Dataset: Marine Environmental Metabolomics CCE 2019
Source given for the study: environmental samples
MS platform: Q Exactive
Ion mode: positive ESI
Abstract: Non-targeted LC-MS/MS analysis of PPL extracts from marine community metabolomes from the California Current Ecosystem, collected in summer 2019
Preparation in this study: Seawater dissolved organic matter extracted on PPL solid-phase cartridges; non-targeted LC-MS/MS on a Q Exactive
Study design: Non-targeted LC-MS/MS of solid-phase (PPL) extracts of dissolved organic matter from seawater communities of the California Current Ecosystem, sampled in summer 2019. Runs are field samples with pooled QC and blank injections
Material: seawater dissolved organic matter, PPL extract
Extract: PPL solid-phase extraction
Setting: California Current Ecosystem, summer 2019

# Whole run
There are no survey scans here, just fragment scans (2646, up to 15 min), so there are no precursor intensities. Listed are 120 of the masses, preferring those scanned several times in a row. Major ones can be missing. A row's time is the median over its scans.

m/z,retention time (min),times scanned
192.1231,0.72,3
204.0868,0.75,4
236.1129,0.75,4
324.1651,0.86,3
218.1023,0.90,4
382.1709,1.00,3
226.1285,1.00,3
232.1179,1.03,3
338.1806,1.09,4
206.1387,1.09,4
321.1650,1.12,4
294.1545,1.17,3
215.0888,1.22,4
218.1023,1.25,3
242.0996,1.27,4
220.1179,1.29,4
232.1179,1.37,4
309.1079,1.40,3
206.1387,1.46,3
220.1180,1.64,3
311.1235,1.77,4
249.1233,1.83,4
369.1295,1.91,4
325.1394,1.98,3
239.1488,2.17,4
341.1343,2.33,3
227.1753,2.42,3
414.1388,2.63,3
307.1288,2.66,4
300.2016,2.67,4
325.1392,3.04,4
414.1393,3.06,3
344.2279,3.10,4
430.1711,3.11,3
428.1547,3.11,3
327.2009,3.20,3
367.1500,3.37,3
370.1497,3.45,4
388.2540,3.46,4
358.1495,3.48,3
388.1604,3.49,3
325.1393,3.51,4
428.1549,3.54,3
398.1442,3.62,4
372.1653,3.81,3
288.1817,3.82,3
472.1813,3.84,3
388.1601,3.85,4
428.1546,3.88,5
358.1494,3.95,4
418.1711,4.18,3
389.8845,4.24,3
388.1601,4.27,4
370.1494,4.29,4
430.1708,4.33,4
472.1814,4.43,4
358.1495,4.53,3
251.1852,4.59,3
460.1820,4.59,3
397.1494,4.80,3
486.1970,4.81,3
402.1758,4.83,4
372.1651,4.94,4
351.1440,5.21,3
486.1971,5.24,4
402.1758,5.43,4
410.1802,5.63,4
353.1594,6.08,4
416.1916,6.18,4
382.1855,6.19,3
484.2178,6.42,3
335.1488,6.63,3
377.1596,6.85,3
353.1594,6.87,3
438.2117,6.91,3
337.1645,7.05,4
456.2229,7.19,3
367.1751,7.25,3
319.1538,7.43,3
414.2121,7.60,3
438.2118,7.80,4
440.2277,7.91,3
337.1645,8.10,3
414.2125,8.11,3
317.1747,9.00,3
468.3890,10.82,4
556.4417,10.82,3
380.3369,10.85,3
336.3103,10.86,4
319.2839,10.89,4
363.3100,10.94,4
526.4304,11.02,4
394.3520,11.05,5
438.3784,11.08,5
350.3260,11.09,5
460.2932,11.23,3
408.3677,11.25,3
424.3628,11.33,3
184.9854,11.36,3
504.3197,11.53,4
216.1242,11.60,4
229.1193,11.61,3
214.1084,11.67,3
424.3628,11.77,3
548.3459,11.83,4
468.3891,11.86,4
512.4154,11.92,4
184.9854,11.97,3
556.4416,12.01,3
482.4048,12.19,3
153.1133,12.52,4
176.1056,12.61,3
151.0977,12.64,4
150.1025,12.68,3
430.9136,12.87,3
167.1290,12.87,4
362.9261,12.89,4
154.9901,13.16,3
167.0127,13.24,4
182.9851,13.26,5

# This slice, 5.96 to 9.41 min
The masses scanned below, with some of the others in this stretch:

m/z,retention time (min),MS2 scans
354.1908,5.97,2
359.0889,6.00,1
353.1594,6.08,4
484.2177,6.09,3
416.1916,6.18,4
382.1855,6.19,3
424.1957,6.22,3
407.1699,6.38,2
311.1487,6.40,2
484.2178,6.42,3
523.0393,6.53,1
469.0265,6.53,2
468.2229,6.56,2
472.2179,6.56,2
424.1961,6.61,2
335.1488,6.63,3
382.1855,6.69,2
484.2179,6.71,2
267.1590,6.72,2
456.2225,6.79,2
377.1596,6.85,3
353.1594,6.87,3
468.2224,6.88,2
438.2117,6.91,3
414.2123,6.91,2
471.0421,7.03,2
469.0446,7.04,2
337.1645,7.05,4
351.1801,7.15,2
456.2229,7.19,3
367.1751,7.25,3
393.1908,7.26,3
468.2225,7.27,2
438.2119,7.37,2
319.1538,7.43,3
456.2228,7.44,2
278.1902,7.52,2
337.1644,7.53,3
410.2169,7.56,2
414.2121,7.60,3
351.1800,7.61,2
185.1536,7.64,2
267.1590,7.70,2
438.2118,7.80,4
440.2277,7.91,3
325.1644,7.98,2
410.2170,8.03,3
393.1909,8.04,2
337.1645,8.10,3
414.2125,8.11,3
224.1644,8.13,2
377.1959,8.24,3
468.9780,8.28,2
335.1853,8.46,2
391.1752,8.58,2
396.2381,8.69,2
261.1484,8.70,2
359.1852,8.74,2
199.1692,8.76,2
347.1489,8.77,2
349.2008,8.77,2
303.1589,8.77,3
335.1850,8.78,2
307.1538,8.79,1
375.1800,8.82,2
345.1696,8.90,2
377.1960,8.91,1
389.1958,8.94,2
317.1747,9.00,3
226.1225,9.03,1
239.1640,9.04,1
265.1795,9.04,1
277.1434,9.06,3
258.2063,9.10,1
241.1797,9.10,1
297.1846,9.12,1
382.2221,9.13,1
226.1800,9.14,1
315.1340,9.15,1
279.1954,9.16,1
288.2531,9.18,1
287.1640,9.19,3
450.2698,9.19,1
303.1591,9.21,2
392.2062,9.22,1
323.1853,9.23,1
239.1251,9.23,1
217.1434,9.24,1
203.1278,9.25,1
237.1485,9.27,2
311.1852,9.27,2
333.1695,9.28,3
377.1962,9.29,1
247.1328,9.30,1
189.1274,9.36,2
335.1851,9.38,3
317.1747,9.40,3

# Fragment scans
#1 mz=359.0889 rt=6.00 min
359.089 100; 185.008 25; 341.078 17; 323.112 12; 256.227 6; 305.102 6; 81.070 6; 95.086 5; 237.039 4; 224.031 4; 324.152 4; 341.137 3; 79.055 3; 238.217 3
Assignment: Ion formula probably C17H20KO6+. Confidence 0.56.
Peak assignments:
359.089: precursor
305.102: C16H17O6+
237.039: C11H9O6+
224.031: C10H8O6+•
185.008: C7H5O6+
95.086: C7H11+
81.070: C6H9+
79.055: C6H7+

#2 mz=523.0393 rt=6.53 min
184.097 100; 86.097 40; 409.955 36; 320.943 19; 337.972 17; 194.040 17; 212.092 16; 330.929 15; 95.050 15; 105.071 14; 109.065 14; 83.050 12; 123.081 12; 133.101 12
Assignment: Low-mass fragments fit 133.101 C10H13+, 123.081 C8H11O+, 109.065 C7H9O+, 105.071 C8H9+, 95.050 C6H7O+, 86.097 C5H12N+, 83.050 C5H7O+. Possible markers: 86.097 (leucine or isoleucine immonium). No formula scored well. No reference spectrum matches.

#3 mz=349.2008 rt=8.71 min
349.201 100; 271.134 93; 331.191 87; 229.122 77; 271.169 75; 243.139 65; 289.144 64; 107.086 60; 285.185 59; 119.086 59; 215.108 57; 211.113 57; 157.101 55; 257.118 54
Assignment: C20H29O5+; most likely C20H28O5 as [M+H]+. No structure assigned. Confidence 0.83.
Peak assignments:
349.201: precursor
331.191: C20H27O4+
289.144: C17H21O4+
285.185: C19H25O2+
271.169: C18H23O2+
271.134: C17H19O3+
229.122: C15H17O2+
215.108: C14H15O2+
157.101: C12H13+
119.086: C9H11+
107.086: C8H11+

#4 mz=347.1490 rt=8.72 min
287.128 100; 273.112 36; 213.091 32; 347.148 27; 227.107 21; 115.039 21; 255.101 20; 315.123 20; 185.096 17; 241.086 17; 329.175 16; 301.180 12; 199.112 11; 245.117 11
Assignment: Ion formula probably C19H23O6+. Confidence 0.75.
Peak assignments:
347.148: precursor
315.123: C18H19O5+
287.128: C17H19O4+
273.112: C16H17O4+
255.101: C16H15O3+
245.117: C15H17O3+
241.086: C15H13O3+
227.107: C15H15O2+
213.091: C14H13O2+
199.112: C14H15O+
185.096: C13H13O+
115.039: C5H7O3+

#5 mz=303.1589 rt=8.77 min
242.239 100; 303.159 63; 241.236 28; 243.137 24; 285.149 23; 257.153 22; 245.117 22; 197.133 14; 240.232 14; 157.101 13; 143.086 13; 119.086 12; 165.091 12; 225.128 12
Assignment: The ion is C18H23O4+. Confidence 0.99.
Peak assignments:
303.159: precursor
285.149: C18H21O3+
257.153: C17H21O2+
245.117: C15H17O3+
243.137: C16H19O2+
225.128: C16H17O+
197.133: C15H17+
165.091: C10H13O2+
157.101: C12H13+
143.086: C11H11+
119.086: C9H11+

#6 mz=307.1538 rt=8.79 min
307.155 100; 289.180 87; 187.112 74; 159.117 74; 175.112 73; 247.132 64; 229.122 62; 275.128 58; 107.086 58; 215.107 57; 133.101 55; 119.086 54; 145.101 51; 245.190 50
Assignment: The ion is C17H23O5+. Confidence 1.00.
Peak assignments:
307.155: precursor
275.128: C16H19O4+
229.122: C15H17O2+
215.107: C14H15O2+
187.112: C13H15O+
175.112: C12H15O+
159.117: C12H15+
133.101: C10H13+
119.086: C9H11+
107.086: C8H11+

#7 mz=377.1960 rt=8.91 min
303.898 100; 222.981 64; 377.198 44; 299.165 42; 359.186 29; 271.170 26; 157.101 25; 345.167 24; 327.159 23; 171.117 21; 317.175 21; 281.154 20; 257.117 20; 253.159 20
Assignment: C21H29O6+; most likely C21H28O6 as [M+H]+. No structure assigned. Confidence 0.91.
Peak assignments:
377.198: precursor
359.186: C21H27O5+
327.159: C20H23O4+
317.175: C19H25O4+
299.165: C19H23O3+
281.154: C19H21O2+
271.170: C18H23O2+
257.117: C16H17O3+
253.159: C18H21O+
171.117: C13H15+
157.101: C12H13+

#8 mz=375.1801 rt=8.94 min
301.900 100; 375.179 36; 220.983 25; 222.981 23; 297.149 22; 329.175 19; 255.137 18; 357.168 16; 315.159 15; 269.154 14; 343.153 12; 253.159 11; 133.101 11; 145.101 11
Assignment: Ion formula probably C21H27O6+.

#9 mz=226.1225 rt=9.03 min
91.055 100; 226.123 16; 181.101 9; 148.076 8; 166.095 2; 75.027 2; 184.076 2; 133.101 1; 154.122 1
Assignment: The ion is C15H16NO+. Confidence 1.00.
Peak assignments:
226.123: precursor
181.101: C14H13+
148.076: C9H10NO+
91.055: C7H7+

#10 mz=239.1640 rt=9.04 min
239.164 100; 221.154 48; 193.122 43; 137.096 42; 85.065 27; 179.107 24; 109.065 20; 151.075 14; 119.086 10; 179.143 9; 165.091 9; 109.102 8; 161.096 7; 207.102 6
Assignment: C14H23O3+; most likely C14H22O3 as [M+H]+. No structure assigned. Confidence 0.98.
Peak assignments:
239.164: precursor
221.154: C14H21O2+
193.122: C12H17O2+
179.143: C12H19O+
179.107: C11H15O2+
165.091: C10H13O2+
161.096: C11H13O+
151.075: C9H11O2+
137.096: C9H13O+
119.086: C9H11+
109.102: C8H13+
109.065: C7H9O+
85.065: C5H9O+

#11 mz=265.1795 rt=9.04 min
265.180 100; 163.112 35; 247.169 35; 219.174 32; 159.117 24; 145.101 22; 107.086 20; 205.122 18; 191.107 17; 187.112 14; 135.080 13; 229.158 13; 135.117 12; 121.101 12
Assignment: The ion is C16H25O3+. Confidence 0.99.
Peak assignments:
265.180: precursor
247.169: C16H23O2+
229.158: C16H21O+
219.174: C15H23O+
205.122: C13H17O2+
191.107: C12H15O2+
187.112: C13H15O+
163.112: C11H15O+
159.117: C12H15+
135.117: C10H15+
135.080: C9H11O+
121.101: C9H13+
107.086: C8H11+

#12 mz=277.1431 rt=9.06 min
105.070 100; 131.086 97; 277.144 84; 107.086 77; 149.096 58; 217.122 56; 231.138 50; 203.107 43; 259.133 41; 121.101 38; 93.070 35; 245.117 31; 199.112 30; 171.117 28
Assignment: The ion is C16H21O4+. Confidence 1.00.
Peak assignments:
277.144: precursor
259.133: C16H19O3+
245.117: C15H17O3+
231.138: C15H19O2+
217.122: C14H17O2+
203.107: C13H15O2+
199.112: C14H15O+
171.117: C13H15+
149.096: C10H13O+
131.086: C10H11+
121.101: C9H13+
107.086: C8H11+
105.070: C8H9+
93.070: C7H9+

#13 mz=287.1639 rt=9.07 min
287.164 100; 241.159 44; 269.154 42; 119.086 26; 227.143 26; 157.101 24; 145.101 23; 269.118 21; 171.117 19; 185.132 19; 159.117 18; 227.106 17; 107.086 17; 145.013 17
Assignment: The ion is C18H23O3+. Confidence 1.00.
Peak assignments:
287.164: precursor
269.154: C18H21O2+
241.159: C17H21O+
227.143: C16H19O+
227.106: C15H15O2+
185.132: C14H17+
171.117: C13H15+
159.117: C12H15+
157.101: C12H13+
119.086: C9H11+
107.086: C8H11+

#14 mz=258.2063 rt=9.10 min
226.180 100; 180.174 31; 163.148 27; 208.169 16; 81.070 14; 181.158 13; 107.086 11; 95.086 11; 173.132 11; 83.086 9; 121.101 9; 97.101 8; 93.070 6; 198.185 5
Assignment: C14H28NO3+; most likely C14H27NO3 as [M+H]+. No structure assigned. Confidence 0.99. Likely class: Fatty Acyls.
Possible structures for C14H27NO3 [M+H]+ (probability):
COC(=O)CCCCCCCCCCCC(N)=O (in silico) 9%
14-amino-14-oxotetradecanoic acid, NC(=O)CCCCCCCCCCCCC(=O)O (in silico) 3%
something else 88%
Peak assignments:
226.180: C13H24NO2+
208.169: C13H22NO+
198.185: C12H24NO+
181.158: C12H21O+
180.174: C12H22N+
173.132: C13H17+
163.148: C12H19+
121.101: C9H13+
107.086: C8H11+
97.101: C7H13+
95.086: C7H11+
93.070: C7H9+
83.086: C6H11+
81.070: C6H9+

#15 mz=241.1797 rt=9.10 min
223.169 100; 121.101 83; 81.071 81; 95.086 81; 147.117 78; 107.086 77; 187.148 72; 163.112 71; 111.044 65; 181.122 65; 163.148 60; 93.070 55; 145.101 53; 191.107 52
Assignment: The ion is C14H25O3+. Confidence 1.00.
Peak assignments:
223.169: C14H23O2+
187.148: C14H19+
181.122: C11H17O2+
163.148: C12H19+
163.112: C11H15O+
147.117: C11H15+
121.101: C9H13+
111.044: C6H7O2+
107.086: C8H11+
95.086: C7H11+
93.070: C7H9+
81.071: C6H9+

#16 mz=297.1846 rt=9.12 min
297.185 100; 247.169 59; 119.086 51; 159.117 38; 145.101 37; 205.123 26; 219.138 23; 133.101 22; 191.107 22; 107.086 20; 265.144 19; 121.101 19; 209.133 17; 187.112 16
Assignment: The ion is C20H25O2+. Confidence 1.00.
Peak assignments:
297.185: precursor
247.169: C16H23O2+
219.138: C14H19O2+
209.133: C16H17+
205.123: C13H17O2+
191.107: C12H15O2+
187.112: C13H15O+
159.117: C12H15+
133.101: C10H13+
121.101: C9H13+
119.086: C9H11+
107.086: C8H11+

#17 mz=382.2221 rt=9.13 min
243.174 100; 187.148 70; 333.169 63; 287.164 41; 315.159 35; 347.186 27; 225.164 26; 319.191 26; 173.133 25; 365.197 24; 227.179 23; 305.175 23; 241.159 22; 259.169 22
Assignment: C20H32NO6+; most likely C20H28O6 as [M+NH4]+. No structure assigned. Confidence 0.99.
Peak assignments:
365.197: C20H29O6+
347.186: C20H27O5+
333.169: C19H25O5+
319.191: C19H27O4+
315.159: C19H23O4+
305.175: C18H25O4+
287.164: C18H23O3+
259.169: C17H23O2+
243.174: C17H23O+
241.159: C17H21O+
227.179: C17H23+
225.164: C17H21+
187.148: C14H19+
173.133: C13H17+

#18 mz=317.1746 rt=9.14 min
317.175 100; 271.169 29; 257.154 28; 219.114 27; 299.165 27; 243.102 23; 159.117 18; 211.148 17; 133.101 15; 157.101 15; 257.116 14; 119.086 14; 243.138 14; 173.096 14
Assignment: C19H25O4+; most likely C19H24O4 as [M+H]+. No structure assigned. Confidence 0.73.
Peak assignments:
317.175: precursor
299.165: C19H23O3+
271.169: C18H23O2+
257.154: C17H21O2+
243.138: C16H19O2+
243.102: C15H15O3+
211.148: C16H19+
173.096: C12H13O+
159.117: C12H15+
157.101: C12H13+
133.101: C10H13+
119.086: C9H11+

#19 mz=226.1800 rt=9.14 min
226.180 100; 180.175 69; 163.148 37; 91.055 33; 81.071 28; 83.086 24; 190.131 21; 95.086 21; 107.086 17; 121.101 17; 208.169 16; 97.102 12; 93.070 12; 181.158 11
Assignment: The ion is C13H24NO2+. Confidence 1.00.
Peak assignments:
226.180: precursor
208.169: C13H22NO+
181.158: C12H21O+
180.175: C12H22N+
163.148: C12H19+
121.101: C9H13+
107.086: C8H11+
97.102: C7H13+
95.086: C7H11+
93.070: C7H9+
91.055: C7H7+
83.086: C6H11+
81.071: C6H9+

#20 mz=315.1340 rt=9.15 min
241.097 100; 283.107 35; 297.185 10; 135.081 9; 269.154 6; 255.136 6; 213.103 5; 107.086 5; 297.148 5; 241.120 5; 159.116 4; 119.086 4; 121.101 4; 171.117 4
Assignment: C17H19N2O4+; most likely C17H18N2O4 as [M+H]+. No structure assigned. Confidence 0.91.
Peak assignments:
283.107: C16H15N2O3+
241.097: C14H13N2O2+
213.103: C13H13N2O+
159.116: C12H15+
135.081: C9H11O+
107.086: C8H11+

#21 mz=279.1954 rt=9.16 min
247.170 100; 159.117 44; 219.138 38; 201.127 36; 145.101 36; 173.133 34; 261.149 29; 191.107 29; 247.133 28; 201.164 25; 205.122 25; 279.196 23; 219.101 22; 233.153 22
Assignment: The ion is C17H27O3+. Confidence 1.00.
Peak assignments:
279.196: precursor
247.170: C16H23O2+
219.138: C14H19O2+
205.122: C13H17O2+
201.164: C15H21+
201.127: C14H17O+
191.107: C12H15O2+
173.133: C13H17+
159.117: C12H15+

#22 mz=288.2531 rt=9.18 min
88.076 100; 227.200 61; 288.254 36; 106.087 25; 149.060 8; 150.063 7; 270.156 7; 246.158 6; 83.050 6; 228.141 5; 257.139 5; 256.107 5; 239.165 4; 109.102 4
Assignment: Tentatively Lauryl diethanolamide, CCCCCCCCCCCC(=O)N(CCO)CCO or a related isomer (C16H33NO3, [M+H]+). Confidence 0.53. Likely class: Fatty Acyls.
Possible structures for C16H33NO3 [M+H]+ (probability):
Lauryl diethanolamide, CCCCCCCCCCCC(=O)N(CCO)CCO 32%
something else 68%
Peak assignments:
288.254: precursor
227.200: C14H27O2+
109.102: C8H13+
106.087: C4H12NO2+
88.076: C4H10NO+
83.050: C5H7O+

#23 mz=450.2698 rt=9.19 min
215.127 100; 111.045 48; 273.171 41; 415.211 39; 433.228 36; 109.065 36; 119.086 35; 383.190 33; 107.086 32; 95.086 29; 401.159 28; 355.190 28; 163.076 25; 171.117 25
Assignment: C21H40NO9+; most likely C21H36O9 as [M+NH4]+. No structure assigned. A better scan would help confirm this. Confidence 0.92.
Peak assignments:
273.171: C14H25O5+
171.117: C13H15+
163.076: C10H11O2+
119.086: C9H11+
111.045: C6H7O2+
109.065: C7H9O+
107.086: C8H11+
95.086: C7H11+

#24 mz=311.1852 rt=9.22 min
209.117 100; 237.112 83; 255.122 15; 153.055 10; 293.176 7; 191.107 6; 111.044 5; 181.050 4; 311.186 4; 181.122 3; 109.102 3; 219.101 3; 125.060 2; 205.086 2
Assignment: C17H27O5+; most likely C17H26O5 as [M+H]+. No structure assigned. Confidence 0.82.
Peak assignments:
311.186: precursor
293.176: C17H25O4+
255.122: C13H19O5+
237.112: C13H17O4+
209.117: C12H17O3+
191.107: C12H15O2+
181.050: C9H9O4+
153.055: C8H9O3+
111.044: C6H7O2+

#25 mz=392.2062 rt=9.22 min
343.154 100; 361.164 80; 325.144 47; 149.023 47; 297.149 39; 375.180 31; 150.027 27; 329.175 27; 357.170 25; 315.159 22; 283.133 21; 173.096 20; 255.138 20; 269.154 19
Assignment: C21H30NO6+; most likely C21H26O6 as [M+NH4]+. No structure assigned. Confidence 0.94.
Peak assignments:
375.180: C21H27O6+
361.164: C20H25O6+
357.170: C21H25O5+
343.154: C20H23O5+
329.175: C20H25O4+
325.144: C20H21O4+
315.159: C19H23O4+
297.149: C19H21O3+
283.133: C18H19O3+
269.154: C18H21O2+
255.138: C17H19O2+
173.096: C12H13O+
149.023: C8H5O3+

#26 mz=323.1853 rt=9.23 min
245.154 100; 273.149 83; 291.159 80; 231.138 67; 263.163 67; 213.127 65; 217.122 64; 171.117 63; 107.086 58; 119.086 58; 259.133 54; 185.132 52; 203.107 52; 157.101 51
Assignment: C18H27O5+; most likely C18H26O5 as [M+H]+. No structure assigned. Confidence 0.83.
Peak assignments:
291.159: C17H23O4+
273.149: C17H21O3+
259.133: C16H19O3+
245.154: C16H21O2+
231.138: C15H19O2+
217.122: C14H17O2+
213.127: C15H17O+
203.107: C13H15O2+
185.132: C14H17+
171.117: C13H15+
157.101: C12H13+
119.086: C9H11+
107.086: C8H11+

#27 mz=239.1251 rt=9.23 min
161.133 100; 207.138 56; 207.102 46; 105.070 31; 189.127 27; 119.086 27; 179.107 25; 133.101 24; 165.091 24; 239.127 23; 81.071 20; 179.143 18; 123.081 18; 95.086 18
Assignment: Ion formula probably C11H20NaO4+.

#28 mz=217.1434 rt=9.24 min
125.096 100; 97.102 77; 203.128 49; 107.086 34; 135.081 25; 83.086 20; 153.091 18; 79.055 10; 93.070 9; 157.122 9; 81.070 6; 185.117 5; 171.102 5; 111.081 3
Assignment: Likely Dimethyl azelate, COC(=O)CCCCCCCC(=O)OC (C11H20O4, [M+H]+). Confidence 0.71. Likely class: Fatty Acyls.
Possible structures for C11H20O4 [M+H]+ (probability):
Dimethyl azelate, COC(=O)CCCCCCCC(=O)OC 71%
10-Methoxy-10-oxodecanoic acid, COC(=O)CCCCCCCCC(=O)O 4%
something else 25%
Peak assignments:
203.128: C10H19O4+
185.117: C10H17O3+
171.102: C9H15O3+
157.122: C9H17O2+ (*CCCCCCCC(=O)OC)
153.091: C9H13O2+
135.081: C9H11O+
125.096: C8H13O+
107.086: C8H11+
97.102: C7H13+
93.070: C7H9+
83.086: C6H11+
81.070: C6H9+
79.055: C6H7+

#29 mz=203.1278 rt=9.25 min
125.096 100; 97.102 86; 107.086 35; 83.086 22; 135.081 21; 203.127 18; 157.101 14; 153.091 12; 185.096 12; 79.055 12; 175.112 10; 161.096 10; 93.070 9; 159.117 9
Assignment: The ion is C10H19O4+. Possibly formed in the source. Confidence 1.00.
Peak assignments:
203.127: precursor
153.091: C9H13O2+
135.081: C9H11O+
125.096: C8H13O+
107.086: C8H11+
97.102: C7H13+
93.070: C7H9+
83.086: C6H11+
79.055: C6H7+

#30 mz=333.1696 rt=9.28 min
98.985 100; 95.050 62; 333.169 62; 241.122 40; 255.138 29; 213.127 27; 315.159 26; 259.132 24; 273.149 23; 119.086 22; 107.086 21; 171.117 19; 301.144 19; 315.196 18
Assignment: The ion is C19H25O5+. Confidence 1.00.
Peak assignments:
333.169: precursor
315.159: C19H23O4+
301.144: C18H21O4+
273.149: C17H21O3+
255.138: C17H19O2+
241.122: C16H17O2+
213.127: C15H17O+
171.117: C13H15+
119.086: C9H11+
107.086: C8H11+
95.050: C6H7O+

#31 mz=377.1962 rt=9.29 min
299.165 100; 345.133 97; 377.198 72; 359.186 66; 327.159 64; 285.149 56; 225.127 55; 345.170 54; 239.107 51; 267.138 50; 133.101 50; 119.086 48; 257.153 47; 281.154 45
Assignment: The ion is C21H29O6+. Confidence 1.00.
Peak assignments:
377.198: precursor
359.186: C21H27O5+
345.170: C20H25O5+
327.159: C20H23O4+
299.165: C19H23O3+
285.149: C18H21O3+
281.154: C19H21O2+
267.138: C18H19O2+
257.153: C17H21O2+
225.127: C16H17O+
133.101: C10H13+
119.086: C9H11+

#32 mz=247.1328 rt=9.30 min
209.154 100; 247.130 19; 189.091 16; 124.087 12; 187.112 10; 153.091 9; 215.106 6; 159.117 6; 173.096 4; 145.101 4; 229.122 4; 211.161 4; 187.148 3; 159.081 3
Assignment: The ion is C15H19O3+. Some main peaks are unassigned, so the spectrum may be mixed.

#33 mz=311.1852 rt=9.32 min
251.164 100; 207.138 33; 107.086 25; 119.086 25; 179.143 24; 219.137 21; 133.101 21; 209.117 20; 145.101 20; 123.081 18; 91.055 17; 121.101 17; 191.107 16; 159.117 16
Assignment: The ion is C17H27O5+. Confidence 0.97.
Peak assignments:
251.164: C15H23O3+
209.117: C12H17O3+
207.138: C13H19O2+
191.107: C12H15O2+
179.143: C12H19O+
159.117: C12H15+
133.101: C10H13+
123.081: C8H11O+
121.101: C9H13+
119.086: C9H11+
107.086: C8H11+
91.055: C7H7+

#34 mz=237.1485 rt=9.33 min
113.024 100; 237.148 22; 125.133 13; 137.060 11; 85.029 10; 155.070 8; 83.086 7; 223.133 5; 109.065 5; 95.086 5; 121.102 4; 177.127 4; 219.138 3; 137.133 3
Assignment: The ion is C14H21O3+. Confidence 1.00.
Peak assignments:
237.148: precursor
223.133: C13H19O3+
155.070: C8H11O3+
137.060: C8H9O2+
125.133: C9H17+
121.102: C9H13+
113.024: C5H5O3+
109.065: C7H9O+
95.086: C7H11+
85.029: C4H5O2+
83.086: C6H11+

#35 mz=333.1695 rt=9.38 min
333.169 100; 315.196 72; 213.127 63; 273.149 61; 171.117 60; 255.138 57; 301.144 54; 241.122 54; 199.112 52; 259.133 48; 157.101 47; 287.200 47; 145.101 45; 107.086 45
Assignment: The ion is C19H25O5+. Confidence 1.00.
Peak assignments:
333.169: precursor
301.144: C18H21O4+
273.149: C17H21O3+
259.133: C16H19O3+
255.138: C17H19O2+
241.122: C16H17O2+
213.127: C15H17O+
199.112: C14H15O+
171.117: C13H15+
157.101: C12H13+
107.086: C8H11+

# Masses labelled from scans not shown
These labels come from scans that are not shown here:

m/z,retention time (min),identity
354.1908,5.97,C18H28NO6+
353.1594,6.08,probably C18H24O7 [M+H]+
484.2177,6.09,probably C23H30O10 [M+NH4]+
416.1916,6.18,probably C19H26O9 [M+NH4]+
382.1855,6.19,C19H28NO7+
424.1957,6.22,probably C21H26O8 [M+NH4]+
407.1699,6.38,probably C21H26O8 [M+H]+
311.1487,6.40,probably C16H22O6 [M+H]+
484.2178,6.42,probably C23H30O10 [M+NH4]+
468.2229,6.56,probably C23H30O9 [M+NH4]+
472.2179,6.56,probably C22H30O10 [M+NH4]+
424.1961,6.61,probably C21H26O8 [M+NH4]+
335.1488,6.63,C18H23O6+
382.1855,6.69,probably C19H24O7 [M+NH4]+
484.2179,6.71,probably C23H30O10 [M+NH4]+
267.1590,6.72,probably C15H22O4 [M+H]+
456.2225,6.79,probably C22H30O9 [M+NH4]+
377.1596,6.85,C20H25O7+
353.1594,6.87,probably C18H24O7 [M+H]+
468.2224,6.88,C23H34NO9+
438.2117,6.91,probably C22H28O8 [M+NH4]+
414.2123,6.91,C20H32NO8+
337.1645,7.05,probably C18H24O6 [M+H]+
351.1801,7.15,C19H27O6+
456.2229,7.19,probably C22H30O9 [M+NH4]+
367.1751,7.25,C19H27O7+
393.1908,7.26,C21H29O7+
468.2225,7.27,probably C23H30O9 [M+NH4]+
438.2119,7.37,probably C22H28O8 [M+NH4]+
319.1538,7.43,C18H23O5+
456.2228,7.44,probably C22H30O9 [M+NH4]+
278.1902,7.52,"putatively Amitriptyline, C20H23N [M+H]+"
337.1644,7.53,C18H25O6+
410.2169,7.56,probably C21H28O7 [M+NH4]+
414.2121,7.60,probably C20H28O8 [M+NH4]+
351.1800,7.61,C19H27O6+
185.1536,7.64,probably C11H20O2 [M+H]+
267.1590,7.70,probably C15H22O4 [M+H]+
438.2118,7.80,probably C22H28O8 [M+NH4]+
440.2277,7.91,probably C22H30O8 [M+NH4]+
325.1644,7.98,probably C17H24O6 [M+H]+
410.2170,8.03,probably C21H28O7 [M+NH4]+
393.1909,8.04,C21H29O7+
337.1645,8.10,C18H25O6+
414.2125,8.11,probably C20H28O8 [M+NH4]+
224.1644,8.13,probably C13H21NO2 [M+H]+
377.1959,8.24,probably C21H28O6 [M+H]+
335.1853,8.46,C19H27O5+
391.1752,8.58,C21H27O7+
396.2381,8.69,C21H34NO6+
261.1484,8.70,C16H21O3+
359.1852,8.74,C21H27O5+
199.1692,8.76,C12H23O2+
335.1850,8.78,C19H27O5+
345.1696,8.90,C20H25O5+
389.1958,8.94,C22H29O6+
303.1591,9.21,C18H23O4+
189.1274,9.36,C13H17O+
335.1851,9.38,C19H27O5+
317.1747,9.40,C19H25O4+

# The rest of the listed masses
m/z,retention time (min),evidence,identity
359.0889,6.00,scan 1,tentatively C17H20KO6+
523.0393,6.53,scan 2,not assigned
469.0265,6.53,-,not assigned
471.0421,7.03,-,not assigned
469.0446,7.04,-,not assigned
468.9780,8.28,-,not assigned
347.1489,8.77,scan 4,tentatively C19H23O6+
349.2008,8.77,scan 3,probably C20H28O5 [M+H]+
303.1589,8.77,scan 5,C18H23O4+
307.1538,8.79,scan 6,C17H23O5+
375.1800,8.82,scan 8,tentatively C21H27O6+
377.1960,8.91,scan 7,probably C21H28O6 [M+H]+
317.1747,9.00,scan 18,probably C19H24O4 [M+H]+
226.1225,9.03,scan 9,C15H16NO+
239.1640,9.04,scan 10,probably C14H22O3 [M+H]+
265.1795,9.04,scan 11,C16H25O3+
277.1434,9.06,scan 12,C16H21O4+
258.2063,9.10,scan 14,probably C14H27NO3 [M+H]+
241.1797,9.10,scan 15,C14H25O3+
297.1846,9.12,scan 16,C20H25O2+
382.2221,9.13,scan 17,probably C20H28O6 [M+NH4]+
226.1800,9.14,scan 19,C13H24NO2+
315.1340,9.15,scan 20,probably C17H18N2O4 [M+H]+
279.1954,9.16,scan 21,C17H27O3+
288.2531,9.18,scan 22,"tentatively Lauryl diethanolamide or an isomer, C16H33NO3 [M+H]+, usually a lab contaminant"
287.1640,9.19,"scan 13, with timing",probably [M+H-2H2O]+ of the molecule that gives 323.1853 (C18H26O5)
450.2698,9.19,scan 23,probably C21H36O9 [M+NH4]+
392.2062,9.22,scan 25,probably C21H26O6 [M+NH4]+
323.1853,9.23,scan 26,probably C18H26O5 [M+H]+
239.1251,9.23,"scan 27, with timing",probably [M+Na]+ of the molecule that gives 217.1434 (likely Dimethyl azelate)
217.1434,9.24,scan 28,"likely Dimethyl azelate, C11H20O4 [M+H]+"
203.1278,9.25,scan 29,C10H19O4+
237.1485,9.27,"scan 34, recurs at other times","C14H21O3+ (perhaps background, or a peak's tail)"
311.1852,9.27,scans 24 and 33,probably C17H26O5 [M+H]+
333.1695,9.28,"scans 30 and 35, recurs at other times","C19H25O5+ (perhaps background, or a peak's tail)"
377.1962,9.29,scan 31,C21H29O6+
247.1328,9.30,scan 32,probably C15H19O3+ (the spectrum may be mixed)

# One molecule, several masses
- At 9.23 min, 2 masses probably come from one molecule, C18H26O5: 323.1853 [M+H]+ and 287.1640 [M+H-2H2O]+.
- At 9.24 min, 2 masses probably come from one molecule, likely Dimethyl azelate (C11H20O4): 217.1434 [M+H]+ and 239.1251 [M+Na]+.